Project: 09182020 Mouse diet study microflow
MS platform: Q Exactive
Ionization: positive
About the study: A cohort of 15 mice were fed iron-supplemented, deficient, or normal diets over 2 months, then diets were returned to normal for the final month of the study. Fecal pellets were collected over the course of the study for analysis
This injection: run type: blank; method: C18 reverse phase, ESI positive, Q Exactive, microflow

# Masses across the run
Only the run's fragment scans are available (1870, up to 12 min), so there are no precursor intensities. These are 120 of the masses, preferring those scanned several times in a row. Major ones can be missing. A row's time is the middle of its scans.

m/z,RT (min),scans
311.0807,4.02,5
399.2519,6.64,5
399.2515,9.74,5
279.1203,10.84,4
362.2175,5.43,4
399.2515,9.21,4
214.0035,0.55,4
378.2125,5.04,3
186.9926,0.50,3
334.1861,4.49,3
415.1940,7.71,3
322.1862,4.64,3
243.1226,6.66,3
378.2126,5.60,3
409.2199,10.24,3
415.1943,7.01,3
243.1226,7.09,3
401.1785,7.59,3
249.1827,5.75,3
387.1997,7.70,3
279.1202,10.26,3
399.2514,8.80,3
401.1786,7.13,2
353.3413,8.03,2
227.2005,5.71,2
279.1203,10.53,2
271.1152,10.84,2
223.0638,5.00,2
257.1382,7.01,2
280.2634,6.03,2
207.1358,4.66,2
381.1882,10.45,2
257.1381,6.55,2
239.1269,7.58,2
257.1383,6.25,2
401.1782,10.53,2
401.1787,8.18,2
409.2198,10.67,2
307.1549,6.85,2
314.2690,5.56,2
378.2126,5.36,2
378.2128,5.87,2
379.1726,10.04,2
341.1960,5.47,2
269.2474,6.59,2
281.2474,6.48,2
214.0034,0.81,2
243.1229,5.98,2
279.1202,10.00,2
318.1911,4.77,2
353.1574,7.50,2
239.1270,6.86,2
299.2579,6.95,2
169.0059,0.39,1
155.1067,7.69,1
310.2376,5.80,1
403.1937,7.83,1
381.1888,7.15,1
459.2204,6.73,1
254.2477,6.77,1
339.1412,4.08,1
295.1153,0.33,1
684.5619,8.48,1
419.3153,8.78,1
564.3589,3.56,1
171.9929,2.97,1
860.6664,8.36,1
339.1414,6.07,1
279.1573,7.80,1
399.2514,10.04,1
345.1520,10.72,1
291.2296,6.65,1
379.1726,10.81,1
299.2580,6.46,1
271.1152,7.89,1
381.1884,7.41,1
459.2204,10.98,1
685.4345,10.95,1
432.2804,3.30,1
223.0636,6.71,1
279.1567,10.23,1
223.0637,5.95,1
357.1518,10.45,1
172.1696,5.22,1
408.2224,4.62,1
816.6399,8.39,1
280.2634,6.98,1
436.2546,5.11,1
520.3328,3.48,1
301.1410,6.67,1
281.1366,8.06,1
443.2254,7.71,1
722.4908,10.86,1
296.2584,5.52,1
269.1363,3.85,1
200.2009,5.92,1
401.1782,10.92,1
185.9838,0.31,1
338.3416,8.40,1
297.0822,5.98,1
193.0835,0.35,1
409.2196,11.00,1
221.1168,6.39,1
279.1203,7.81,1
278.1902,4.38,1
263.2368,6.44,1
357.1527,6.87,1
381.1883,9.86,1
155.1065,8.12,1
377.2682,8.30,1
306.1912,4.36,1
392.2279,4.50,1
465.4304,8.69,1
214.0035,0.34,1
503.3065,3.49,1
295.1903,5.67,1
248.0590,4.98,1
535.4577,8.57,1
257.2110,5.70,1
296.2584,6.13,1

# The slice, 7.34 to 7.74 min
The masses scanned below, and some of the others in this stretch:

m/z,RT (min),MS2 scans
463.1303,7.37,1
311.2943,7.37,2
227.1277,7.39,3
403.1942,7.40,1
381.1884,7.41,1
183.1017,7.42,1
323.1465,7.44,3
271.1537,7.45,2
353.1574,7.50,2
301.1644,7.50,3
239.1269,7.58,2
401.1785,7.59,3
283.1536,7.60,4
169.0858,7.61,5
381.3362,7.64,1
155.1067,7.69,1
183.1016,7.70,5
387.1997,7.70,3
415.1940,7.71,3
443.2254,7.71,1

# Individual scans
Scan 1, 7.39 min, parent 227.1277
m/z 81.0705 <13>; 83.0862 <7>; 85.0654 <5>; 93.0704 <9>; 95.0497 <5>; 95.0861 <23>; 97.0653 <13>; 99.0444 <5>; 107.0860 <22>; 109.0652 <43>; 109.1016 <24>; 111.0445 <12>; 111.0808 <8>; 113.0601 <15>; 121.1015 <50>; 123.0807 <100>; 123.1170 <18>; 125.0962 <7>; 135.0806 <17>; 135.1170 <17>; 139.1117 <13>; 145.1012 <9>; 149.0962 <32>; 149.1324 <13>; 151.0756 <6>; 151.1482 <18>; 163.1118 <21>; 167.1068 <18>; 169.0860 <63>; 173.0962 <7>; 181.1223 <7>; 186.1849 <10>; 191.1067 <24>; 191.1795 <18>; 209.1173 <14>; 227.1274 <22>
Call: Composition C12H19O4+; not identified further.
Peaks: 81.0705 C6H9+; 83.0862 C6H11+; 85.0654 C5H9O+; 93.0704 C7H9+; 95.0497 C6H7O+; 95.0861 C7H11+; 97.0653 C6H9O+; 99.0444 C5H7O2+; 107.0860 C8H11+; 109.0652 C7H9O+; 109.1016 C8H13+; 111.0445 C6H7O2+; 111.0808 C7H11O+; 113.0601 C6H9O2+; 125.0962 C8H13O+; 135.0806 C9H11O+ (C3H8O3 lost); 135.1170 C10H15+ (C2H4O4 lost); 139.1117 C9H15O+ (C3H4O3 lost); 145.1012 C11H13+; 149.0962 C10H13O+ (C2H6O3 lost); 149.1324 C11H17+ (CH2O4 lost); 151.0756 C9H11O2+ (C3H8O2 lost); 163.1118 C11H15O+ (CH2O2 + H2O lost); 167.1068 C10H15O2+ (C2H4O2 lost); 169.0860 C9H13O3+ (C3H6O lost); 173.0962 C12H13O+ (3 H2O lost); 181.1223 C11H17O2+ (CH2O2 lost); 191.1067 C12H15O2+ (2 H2O lost); 209.1173 C12H17O3+ (H2O lost); 227.1274 precursor

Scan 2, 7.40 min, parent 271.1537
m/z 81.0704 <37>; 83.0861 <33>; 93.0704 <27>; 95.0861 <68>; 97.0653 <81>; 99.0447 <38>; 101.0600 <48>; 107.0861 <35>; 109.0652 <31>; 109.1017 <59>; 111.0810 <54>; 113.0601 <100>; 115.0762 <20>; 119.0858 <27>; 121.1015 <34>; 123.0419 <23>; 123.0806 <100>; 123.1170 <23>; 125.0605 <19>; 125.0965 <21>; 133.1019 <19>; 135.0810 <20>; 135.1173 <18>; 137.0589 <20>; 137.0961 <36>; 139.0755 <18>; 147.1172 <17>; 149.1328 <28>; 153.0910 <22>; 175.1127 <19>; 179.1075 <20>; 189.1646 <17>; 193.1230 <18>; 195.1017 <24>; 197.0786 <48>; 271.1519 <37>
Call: Ion C14H23O5+, likely [M+H]+ of C14H22O5; structure open.
Peaks: 81.0704 C6H9+; 83.0861 C6H11+; 93.0704 C7H9+; 95.0861 C7H11+; 97.0653 C6H9O+; 99.0447 C5H7O2+; 101.0600 C5H9O2+; 107.0861 C8H11+; 109.0652 C7H9O+; 109.1017 C8H13+; 111.0810 C7H11O+; 113.0601 C6H9O2+; 115.0762 C6H11O2+; 119.0858 C9H11+; 125.0605 C7H9O2+; 125.0965 C8H13O+; 133.1019 C10H13+; 135.0810 C9H11O+; 135.1173 C10H15+; 139.0755 C8H11O2+; 147.1172 C11H15+; 149.1328 C11H17+; 153.0910 C9H13O2+; 175.1127 C12H15O+; 193.1230 C12H17O2+ (C2H6O3 lost); 195.1017 C11H15O3+ (C3H8O2 lost); 271.1519 precursor

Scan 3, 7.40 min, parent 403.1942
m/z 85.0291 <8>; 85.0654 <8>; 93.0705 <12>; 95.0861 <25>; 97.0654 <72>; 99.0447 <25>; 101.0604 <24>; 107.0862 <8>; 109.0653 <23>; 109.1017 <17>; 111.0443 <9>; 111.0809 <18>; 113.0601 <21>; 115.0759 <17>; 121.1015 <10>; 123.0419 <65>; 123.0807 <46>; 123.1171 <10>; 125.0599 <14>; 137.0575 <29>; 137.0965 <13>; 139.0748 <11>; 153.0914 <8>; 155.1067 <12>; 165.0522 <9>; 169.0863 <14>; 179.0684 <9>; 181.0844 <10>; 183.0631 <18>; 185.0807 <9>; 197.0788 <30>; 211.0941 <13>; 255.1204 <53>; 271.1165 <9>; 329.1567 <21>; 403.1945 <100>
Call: Low-mass fragments fit 155.1067 C9H15O2+, 153.0914 C9H13O2+, 125.0599 C7H9O2+, 115.0759 C6H11O2+, 113.0601 C6H9O2+, 111.0809 C7H11O+, 111.0443 C6H7O2+, 109.1017 C8H13+, 109.0653 C7H9O+, 107.0862 C8H11+, 101.0604 C5H9O2+, 99.0447 C5H7O2+, 97.0654 C6H9O+, 95.0861 C7H11+, 93.0705 C7H9+, 85.0654 C5H9O+, 85.0291 C4H5O2+. No confident formula. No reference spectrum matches.

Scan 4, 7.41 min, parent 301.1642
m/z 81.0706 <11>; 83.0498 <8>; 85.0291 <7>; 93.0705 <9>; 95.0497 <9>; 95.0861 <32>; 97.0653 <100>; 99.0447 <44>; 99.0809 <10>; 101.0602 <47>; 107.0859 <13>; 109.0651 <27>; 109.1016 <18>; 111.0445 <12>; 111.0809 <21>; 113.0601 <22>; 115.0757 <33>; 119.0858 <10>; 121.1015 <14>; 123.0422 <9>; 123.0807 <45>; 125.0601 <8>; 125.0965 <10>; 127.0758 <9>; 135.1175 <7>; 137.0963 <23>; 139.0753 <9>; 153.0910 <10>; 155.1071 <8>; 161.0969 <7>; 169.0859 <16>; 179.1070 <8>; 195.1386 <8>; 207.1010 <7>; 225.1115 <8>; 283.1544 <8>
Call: Composition C15H25O6+; not identified further.
Peaks: 81.0706 C6H9+; 83.0498 C5H7O+; 85.0291 C4H5O2+; 93.0705 C7H9+; 95.0497 C6H7O+; 95.0861 C7H11+; 97.0653 C6H9O+; 99.0447 C5H7O2+; 99.0809 C6H11O+; 101.0602 C5H9O2+; 107.0859 C8H11+; 109.0651 C7H9O+; 109.1016 C8H13+; 111.0445 C6H7O2+; 111.0809 C7H11O+; 113.0601 C6H9O2+; 115.0757 C6H11O2+; 119.0858 C9H11+; 125.0601 C7H9O2+; 125.0965 C8H13O+; 127.0758 C7H11O2+; 135.1175 C10H15+; 139.0753 C8H11O2+; 153.0910 C9H13O2+; 155.1071 C9H15O2+; 161.0969 C11H13O+; 169.0859 C9H13O3+; 195.1386 C12H19O2+; 283.1544 C15H23O5+ (H2O lost)

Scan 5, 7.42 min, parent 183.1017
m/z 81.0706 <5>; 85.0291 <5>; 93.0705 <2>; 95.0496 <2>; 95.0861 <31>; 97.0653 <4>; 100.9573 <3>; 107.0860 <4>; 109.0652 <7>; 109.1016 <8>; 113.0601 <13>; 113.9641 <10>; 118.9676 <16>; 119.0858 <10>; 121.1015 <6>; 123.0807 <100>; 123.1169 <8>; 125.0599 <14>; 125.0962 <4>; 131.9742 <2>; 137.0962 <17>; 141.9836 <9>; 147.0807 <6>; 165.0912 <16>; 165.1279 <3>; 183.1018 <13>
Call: Ion C10H15O3+, likely [M+H]+ of C10H14O3; structure open.
Peaks: 81.0706 C6H9+; 85.0291 C4H5O2+ (C6H10O lost); 95.0861 C7H11+ (C3H4O3 lost); 97.0653 C6H9O+ (C4H6O2 lost); 107.0860 C8H11+ (C2H4O3 lost); 109.0652 C7H9O+ (C3H6O2 lost); 109.1016 C8H13+ (C2H2O3 lost); 113.0601 C6H9O2+ (C4H6O lost); 119.0858 C9H11+ (CH2O2 + H2O lost); 125.0599 C7H9O2+ (C3H6O lost); 125.0962 C8H13O+ (C2H2O2 lost); 147.0807 C10H11O+ (2 H2O lost); 165.0912 C10H13O2+ (H2O lost); 183.1018 precursor

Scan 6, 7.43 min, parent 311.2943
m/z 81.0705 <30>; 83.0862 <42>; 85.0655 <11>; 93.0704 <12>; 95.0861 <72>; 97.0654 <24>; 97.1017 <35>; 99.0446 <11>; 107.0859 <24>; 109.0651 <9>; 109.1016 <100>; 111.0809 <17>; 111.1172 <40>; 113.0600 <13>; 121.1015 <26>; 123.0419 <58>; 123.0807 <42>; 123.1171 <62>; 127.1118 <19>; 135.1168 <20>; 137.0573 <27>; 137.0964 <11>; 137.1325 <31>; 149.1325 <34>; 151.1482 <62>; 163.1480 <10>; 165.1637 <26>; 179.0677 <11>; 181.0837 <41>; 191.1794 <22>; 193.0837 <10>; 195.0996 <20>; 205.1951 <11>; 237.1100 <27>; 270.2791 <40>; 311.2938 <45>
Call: Composition C20H39O2+; not identified further.
Peaks: 81.0705 C6H9+; 83.0862 C6H11+; 85.0655 C5H9O+; 93.0704 C7H9+; 95.0861 C7H11+; 97.0654 C6H9O+; 97.1017 C7H13+; 99.0446 C5H7O2+; 107.0859 C8H11+; 109.0651 C7H9O+; 109.1016 C8H13+; 111.0809 C7H11O+; 111.1172 C8H15+; 113.0600 C6H9O2+; 127.1118 C8H15O+; 135.1168 C10H15+; 137.1325 C10H17+; 149.1325 C11H17+; 151.1482 C11H19+; 163.1480 C12H19+; 165.1637 C12H21+; 311.2938 precursor

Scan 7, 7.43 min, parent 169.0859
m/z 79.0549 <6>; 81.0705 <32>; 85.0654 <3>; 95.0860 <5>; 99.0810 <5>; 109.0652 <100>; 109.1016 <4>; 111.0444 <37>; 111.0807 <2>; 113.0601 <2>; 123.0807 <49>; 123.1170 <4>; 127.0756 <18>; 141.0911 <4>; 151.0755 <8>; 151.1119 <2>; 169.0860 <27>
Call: Composition C9H13O3+; not identified further.
Peaks: 79.0549 C6H7+ (C3H6O3 lost); 81.0705 C6H9+ (C3H4O3 lost); 95.0860 C7H11+ (C2H2O3 lost); 99.0810 C6H11O+ (C3H2O2 lost); 109.0652 C7H9O+ (C2H4O2 lost); 111.0444 C6H7O2+ (C3H6O lost); 127.0756 C7H11O2+ (C2H2O lost); 151.0755 C9H11O2+ (H2O lost); 169.0860 precursor

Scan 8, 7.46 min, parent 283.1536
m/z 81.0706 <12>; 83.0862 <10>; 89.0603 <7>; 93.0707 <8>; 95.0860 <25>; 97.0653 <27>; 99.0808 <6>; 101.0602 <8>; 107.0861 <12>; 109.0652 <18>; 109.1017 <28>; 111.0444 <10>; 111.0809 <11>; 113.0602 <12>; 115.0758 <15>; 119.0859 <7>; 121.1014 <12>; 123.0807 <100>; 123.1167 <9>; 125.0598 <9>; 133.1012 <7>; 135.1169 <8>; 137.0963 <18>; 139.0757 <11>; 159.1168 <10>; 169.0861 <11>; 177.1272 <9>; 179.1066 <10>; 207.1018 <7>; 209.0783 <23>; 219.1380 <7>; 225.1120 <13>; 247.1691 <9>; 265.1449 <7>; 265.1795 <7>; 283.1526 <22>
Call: Ion C15H23O5+, likely [M+H]+ of C15H22O5; structure open.
Peaks: 81.0706 C6H9+; 83.0862 C6H11+; 89.0603 C4H9O2+; 93.0707 C7H9+; 95.0860 C7H11+; 97.0653 C6H9O+; 99.0808 C6H11O+; 101.0602 C5H9O2+; 107.0861 C8H11+; 109.0652 C7H9O+; 109.1017 C8H13+; 111.0444 C6H7O2+; 111.0809 C7H11O+; 113.0602 C6H9O2+; 115.0758 C6H11O2+; 119.0859 C9H11+; 125.0598 C7H9O2+; 133.1012 C10H13+; 135.1169 C10H15+; 139.0757 C8H11O2+; 159.1168 C12H15+; 169.0861 C9H13O3+; 177.1272 C12H17O+; 207.1018 C12H15O3+ (C3H8O2 lost); 219.1380 C14H19O2+ (CH2O2 + H2O lost); 225.1120 C12H17O4+ (C3H6O lost); 265.1449 C15H21O4+ (H2O lost); 283.1526 precursor

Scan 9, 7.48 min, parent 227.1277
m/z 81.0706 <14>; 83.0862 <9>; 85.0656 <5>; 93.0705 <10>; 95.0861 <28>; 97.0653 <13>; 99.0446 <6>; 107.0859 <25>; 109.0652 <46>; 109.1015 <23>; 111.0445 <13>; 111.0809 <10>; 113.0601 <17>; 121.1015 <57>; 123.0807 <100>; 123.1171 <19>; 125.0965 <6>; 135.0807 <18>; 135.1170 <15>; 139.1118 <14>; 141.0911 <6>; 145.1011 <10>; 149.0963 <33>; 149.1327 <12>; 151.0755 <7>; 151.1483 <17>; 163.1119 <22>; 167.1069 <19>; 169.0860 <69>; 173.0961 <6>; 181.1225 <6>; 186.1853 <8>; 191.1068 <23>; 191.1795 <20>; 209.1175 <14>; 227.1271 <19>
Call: Composition C12H19O4+; not identified further.
Peaks: 81.0706 C6H9+; 83.0862 C6H11+; 85.0656 C5H9O+; 93.0705 C7H9+; 95.0861 C7H11+; 97.0653 C6H9O+; 99.0446 C5H7O2+; 107.0859 C8H11+; 109.0652 C7H9O+; 109.1015 C8H13+; 111.0445 C6H7O2+; 111.0809 C7H11O+; 113.0601 C6H9O2+; 125.0965 C8H13O+; 135.0807 C9H11O+ (C3H8O3 lost); 135.1170 C10H15+ (C2H4O4 lost); 139.1118 C9H15O+ (C3H4O3 lost); 141.0911 C8H13O2+ (C4H6O2 lost); 145.1011 C11H13+; 149.0963 C10H13O+ (C2H6O3 lost); 149.1327 C11H17+ (CH2O4 lost); 151.0755 C9H11O2+ (C3H8O2 lost); 163.1119 C11H15O+ (CH2O2 + H2O lost); 167.1069 C10H15O2+ (C2H4O2 lost); 169.0860 C9H13O3+ (C3H6O lost); 173.0961 C12H13O+ (3 H2O lost); 181.1225 C11H17O2+ (CH2O2 lost); 191.1068 C12H15O2+ (2 H2O lost); 209.1175 C12H17O3+ (H2O lost); 227.1271 precursor

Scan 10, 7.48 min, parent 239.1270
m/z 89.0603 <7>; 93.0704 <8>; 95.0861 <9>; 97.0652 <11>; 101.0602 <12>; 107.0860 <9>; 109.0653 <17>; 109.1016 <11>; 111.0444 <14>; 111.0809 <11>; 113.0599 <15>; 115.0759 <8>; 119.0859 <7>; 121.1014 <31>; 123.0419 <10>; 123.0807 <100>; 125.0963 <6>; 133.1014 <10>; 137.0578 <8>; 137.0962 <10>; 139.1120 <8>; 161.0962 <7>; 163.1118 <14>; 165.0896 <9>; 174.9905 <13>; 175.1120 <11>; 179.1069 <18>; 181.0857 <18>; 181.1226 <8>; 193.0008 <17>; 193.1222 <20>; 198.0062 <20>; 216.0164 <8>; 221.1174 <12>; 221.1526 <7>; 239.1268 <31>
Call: Composition C13H19O4+; not identified further.
Peaks: 89.0603 C4H9O2+; 93.0704 C7H9+; 95.0861 C7H11+; 97.0652 C6H9O+; 101.0602 C5H9O2+; 107.0860 C8H11+; 109.0653 C7H9O+; 109.1016 C8H13+; 111.0444 C6H7O2+; 111.0809 C7H11O+; 113.0599 C6H9O2+; 115.0759 C6H11O2+; 119.0859 C9H11+; 125.0963 C8H13O+; 133.1014 C10H13+; 139.1120 C9H15O+; 161.0962 C11H13O+ (C2H6O3 lost); 163.1118 C11H15O+ (C2H4O3 lost); 175.1120 C12H15O+ (CH2O2 + H2O lost); 181.0857 C10H13O3+ (C3H6O lost); 181.1226 C11H17O2+ (C2H2O2 lost); 193.1222 C12H17O2+ (CH2O2 lost); 221.1174 C13H17O3+ (H2O lost); 239.1268 precursor

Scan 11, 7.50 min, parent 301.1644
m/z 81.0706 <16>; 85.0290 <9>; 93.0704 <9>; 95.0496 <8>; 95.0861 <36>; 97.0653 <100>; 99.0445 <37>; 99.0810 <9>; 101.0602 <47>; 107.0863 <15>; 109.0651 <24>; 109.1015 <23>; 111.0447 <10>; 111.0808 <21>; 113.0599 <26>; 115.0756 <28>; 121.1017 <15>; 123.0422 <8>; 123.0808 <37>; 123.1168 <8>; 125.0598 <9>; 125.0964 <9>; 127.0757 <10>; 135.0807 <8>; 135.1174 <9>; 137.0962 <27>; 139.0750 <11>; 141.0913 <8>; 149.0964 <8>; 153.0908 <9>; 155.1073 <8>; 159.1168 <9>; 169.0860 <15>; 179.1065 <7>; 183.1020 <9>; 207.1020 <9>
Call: Composition C15H25O6+; not identified further.
Peaks: 81.0706 C6H9+; 85.0290 C4H5O2+; 93.0704 C7H9+; 95.0496 C6H7O+; 95.0861 C7H11+; 97.0653 C6H9O+; 99.0445 C5H7O2+; 99.0810 C6H11O+; 101.0602 C5H9O2+; 107.0863 C8H11+; 109.0651 C7H9O+; 109.1015 C8H13+; 111.0447 C6H7O2+; 111.0808 C7H11O+; 113.0599 C6H9O2+; 115.0756 C6H11O2+; 125.0598 C7H9O2+; 125.0964 C8H13O+; 127.0757 C7H11O2+; 135.0807 C9H11O+; 135.1174 C10H15+; 139.0750 C8H11O2+; 141.0913 C8H13O2+; 149.0964 C10H13O+; 153.0908 C9H13O2+; 155.1073 C9H15O2+; 159.1168 C12H15+; 169.0860 C9H13O3+; 183.1020 C10H15O3+; 207.1020 C12H15O3+

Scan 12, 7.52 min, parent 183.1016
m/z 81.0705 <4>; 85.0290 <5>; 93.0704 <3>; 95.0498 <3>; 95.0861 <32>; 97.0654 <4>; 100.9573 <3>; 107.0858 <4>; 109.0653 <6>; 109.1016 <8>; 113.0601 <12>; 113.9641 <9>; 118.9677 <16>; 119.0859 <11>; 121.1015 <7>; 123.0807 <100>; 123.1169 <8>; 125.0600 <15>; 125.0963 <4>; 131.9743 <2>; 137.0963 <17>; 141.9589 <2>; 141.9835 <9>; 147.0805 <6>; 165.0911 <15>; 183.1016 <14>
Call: Ion C10H15O3+, likely [M+H]+ of C10H14O3; structure open.
Peaks: 85.0290 C4H5O2+ (C6H10O lost); 95.0861 C7H11+ (C3H4O3 lost); 107.0858 C8H11+ (C2H4O3 lost); 109.0653 C7H9O+ (C3H6O2 lost); 109.1016 C8H13+ (C2H2O3 lost); 113.0601 C6H9O2+ (C4H6O lost); 119.0859 C9H11+ (CH2O2 + H2O lost); 125.0600 C7H9O2+ (C3H6O lost); 147.0805 C10H11O+ (2 H2O lost); 165.0911 C10H13O2+ (H2O lost); 183.1016 precursor

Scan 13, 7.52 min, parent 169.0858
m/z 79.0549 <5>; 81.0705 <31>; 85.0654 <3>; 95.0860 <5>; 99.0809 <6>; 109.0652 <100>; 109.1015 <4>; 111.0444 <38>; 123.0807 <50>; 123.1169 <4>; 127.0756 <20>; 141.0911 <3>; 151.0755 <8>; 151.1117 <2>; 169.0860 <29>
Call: Composition C9H13O3+; not identified further.
Peaks: 79.0549 C6H7+ (C3H6O3 lost); 81.0705 C6H9+ (C3H4O3 lost); 95.0860 C7H11+ (C2H2O3 lost); 99.0809 C6H11O+ (C3H2O2 lost); 109.0652 C7H9O+ (C2H4O2 lost); 111.0444 C6H7O2+ (C3H6O lost); 127.0756 C7H11O2+ (C2H2O lost); 151.0755 C9H11O2+ (H2O lost); 169.0860 precursor

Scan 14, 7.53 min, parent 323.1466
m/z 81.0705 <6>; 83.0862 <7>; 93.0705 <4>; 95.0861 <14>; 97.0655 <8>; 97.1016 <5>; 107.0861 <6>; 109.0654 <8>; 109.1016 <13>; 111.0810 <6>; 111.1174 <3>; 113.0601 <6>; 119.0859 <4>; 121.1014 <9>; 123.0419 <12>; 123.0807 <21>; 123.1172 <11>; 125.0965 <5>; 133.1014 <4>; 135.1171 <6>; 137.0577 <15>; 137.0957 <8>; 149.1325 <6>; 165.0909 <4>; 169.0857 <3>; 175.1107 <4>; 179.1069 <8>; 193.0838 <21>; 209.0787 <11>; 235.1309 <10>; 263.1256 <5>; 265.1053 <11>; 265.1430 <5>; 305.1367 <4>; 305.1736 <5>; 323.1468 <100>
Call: Ion C15H24NaO6+, likely [M+Na]+ of C15H24O6; structure open.
Peaks: 81.0705 C6H9+; 83.0862 C6H11+; 93.0705 C7H9+; 95.0861 C7H11+; 97.0655 C6H9O+; 97.1016 C7H13+; 107.0861 C8H11+; 109.0654 C7H9O+; 109.1016 C8H13+; 111.0810 C7H11O+; 111.1174 C8H15+; 113.0601 C6H9O2+; 119.0859 C9H11+; 125.0965 C8H13O+; 133.1014 C10H13+; 135.1171 C10H15+; 149.1325 C11H17+; 165.0909 C10H13O2+; 169.0857 C9H13O3+; 193.0838 C9H14NaO3+; 209.0787 C9H14NaO4+; 235.1309 C12H20NaO3+ (C3H4O3 lost); 263.1256 C13H20NaO4+ (C2H4O2 lost); 265.1053 C12H18NaO5+ (C3H6O lost); 265.1430 C15H21O4+; 305.1367 C15H22NaO5+ (H2O lost); 323.1468 precursor

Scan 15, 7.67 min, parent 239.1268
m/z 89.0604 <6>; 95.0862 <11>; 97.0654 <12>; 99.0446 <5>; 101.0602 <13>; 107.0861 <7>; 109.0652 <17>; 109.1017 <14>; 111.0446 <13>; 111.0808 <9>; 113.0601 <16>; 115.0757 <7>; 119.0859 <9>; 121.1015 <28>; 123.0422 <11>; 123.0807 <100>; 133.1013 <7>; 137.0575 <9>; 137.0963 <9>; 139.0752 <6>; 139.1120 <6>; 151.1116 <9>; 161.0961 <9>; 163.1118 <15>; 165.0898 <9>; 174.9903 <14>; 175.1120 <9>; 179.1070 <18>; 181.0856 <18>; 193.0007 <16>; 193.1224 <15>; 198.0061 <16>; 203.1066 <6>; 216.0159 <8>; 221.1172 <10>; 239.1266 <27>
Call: Composition C13H19O4+; not identified further. A better scan would help confirm this.
Peaks: 89.0604 C4H9O2+; 95.0862 C7H11+; 97.0654 C6H9O+; 99.0446 C5H7O2+; 101.0602 C5H9O2+; 107.0861 C8H11+; 109.0652 C7H9O+; 109.1017 C8H13+; 111.0446 C6H7O2+; 111.0808 C7H11O+; 113.0601 C6H9O2+; 115.0757 C6H11O2+; 119.0859 C9H11+; 133.1013 C10H13+; 139.0752 C8H11O2+; 139.1120 C9H15O+; 151.1116 C10H15O+ (C3H4O3 lost); 161.0961 C11H13O+ (C2H6O3 lost); 163.1118 C11H15O+ (C2H4O3 lost); 175.1120 C12H15O+ (CH2O2 + H2O lost); 181.0856 C10H13O3+ (C3H6O lost); 193.1224 C12H17O2+ (CH2O2 lost); 203.1066 C13H15O2+ (2 H2O lost); 221.1172 C13H17O3+ (H2O lost); 239.1266 precursor

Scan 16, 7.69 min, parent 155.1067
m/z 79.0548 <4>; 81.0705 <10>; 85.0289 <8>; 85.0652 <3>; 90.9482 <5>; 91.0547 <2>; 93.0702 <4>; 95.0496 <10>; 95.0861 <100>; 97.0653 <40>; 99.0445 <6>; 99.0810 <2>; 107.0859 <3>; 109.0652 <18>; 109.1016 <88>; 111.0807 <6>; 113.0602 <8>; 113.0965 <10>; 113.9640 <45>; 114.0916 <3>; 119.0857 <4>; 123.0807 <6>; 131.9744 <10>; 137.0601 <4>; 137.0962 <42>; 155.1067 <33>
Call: Composition C9H15O2+; not identified further. A better scan would help confirm this.
Peaks: 81.0705 C6H9+ (C3H6O2 lost); 85.0289 C4H5O2+ (C5H10 lost); 93.0702 C7H9+ (C2H6O2 lost); 95.0496 C6H7O+ (C3H8O lost); 95.0861 C7H11+ (C2H4O2 lost); 97.0653 C6H9O+ (C3H6O lost); 99.0445 C5H7O2+ (C4H8 lost); 109.0652 C7H9O+ (C2H6O lost); 109.1016 C8H13+ (CH2O2 lost); 111.0807 C7H11O+ (C2H4O lost); 113.0602 C6H9O2+ (C3H6 lost); 113.0965 C7H13O+ (C2H2O lost); 155.1067 precursor

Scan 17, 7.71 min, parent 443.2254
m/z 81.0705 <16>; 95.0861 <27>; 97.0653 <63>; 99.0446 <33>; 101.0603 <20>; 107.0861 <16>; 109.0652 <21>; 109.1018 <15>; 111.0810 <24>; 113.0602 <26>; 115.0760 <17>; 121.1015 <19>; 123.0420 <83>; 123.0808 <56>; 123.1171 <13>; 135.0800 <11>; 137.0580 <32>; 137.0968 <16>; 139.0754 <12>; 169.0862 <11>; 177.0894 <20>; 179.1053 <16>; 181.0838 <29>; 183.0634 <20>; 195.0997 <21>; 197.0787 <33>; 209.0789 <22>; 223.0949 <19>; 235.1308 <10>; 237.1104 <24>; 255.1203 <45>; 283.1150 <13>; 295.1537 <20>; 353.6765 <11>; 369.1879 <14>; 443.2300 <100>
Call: Low-mass fragments fit 115.0760 C6H11O2+, 113.0602 C6H9O2+, 111.0810 C7H11O+, 109.1018 C8H13+, 109.0652 C7H9O+, 107.0861 C8H11+, 101.0603 C5H9O2+, 99.0446 C5H7O2+, 97.0653 C6H9O+, 95.0861 C7H11+, 81.0705 C6H9+. Formula candidates: C20H36NaO9+, score 0.09. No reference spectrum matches.

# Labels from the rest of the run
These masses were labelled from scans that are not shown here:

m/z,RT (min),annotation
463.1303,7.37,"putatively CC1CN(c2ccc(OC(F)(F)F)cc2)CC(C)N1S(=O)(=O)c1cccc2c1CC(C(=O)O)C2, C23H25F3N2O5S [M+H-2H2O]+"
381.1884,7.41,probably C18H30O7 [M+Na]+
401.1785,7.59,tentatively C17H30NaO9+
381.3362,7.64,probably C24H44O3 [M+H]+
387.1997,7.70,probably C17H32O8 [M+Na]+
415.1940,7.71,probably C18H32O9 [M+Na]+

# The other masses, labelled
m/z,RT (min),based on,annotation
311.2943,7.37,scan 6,C20H39O2+
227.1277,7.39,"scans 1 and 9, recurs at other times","C12H19O4+ (perhaps background, or a peak's tail)"
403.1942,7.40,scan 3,no label
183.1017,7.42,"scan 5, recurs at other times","probably C10H14O3 [M+H]+ (perhaps background, or a peak's tail)"
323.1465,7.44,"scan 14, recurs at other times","probably C15H24O6 [M+Na]+ (perhaps background, or a peak's tail)"
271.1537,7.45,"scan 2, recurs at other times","probably C14H22O5 [M+H]+ (perhaps background, or a peak's tail)"
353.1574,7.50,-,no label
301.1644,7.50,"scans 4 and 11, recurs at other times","C15H25O6+ (perhaps background, or a peak's tail)"
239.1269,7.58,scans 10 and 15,C13H19O4+
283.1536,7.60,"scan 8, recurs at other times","probably C15H22O5 [M+H]+ (perhaps background, or a peak's tail)"
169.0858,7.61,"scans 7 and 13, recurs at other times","C9H13O3+ (perhaps background, or a peak's tail)"
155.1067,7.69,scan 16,probably C9H15O2+
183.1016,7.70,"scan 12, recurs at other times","probably C10H14O3 [M+H]+ (perhaps background, or a peak's tail)"
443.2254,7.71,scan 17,no label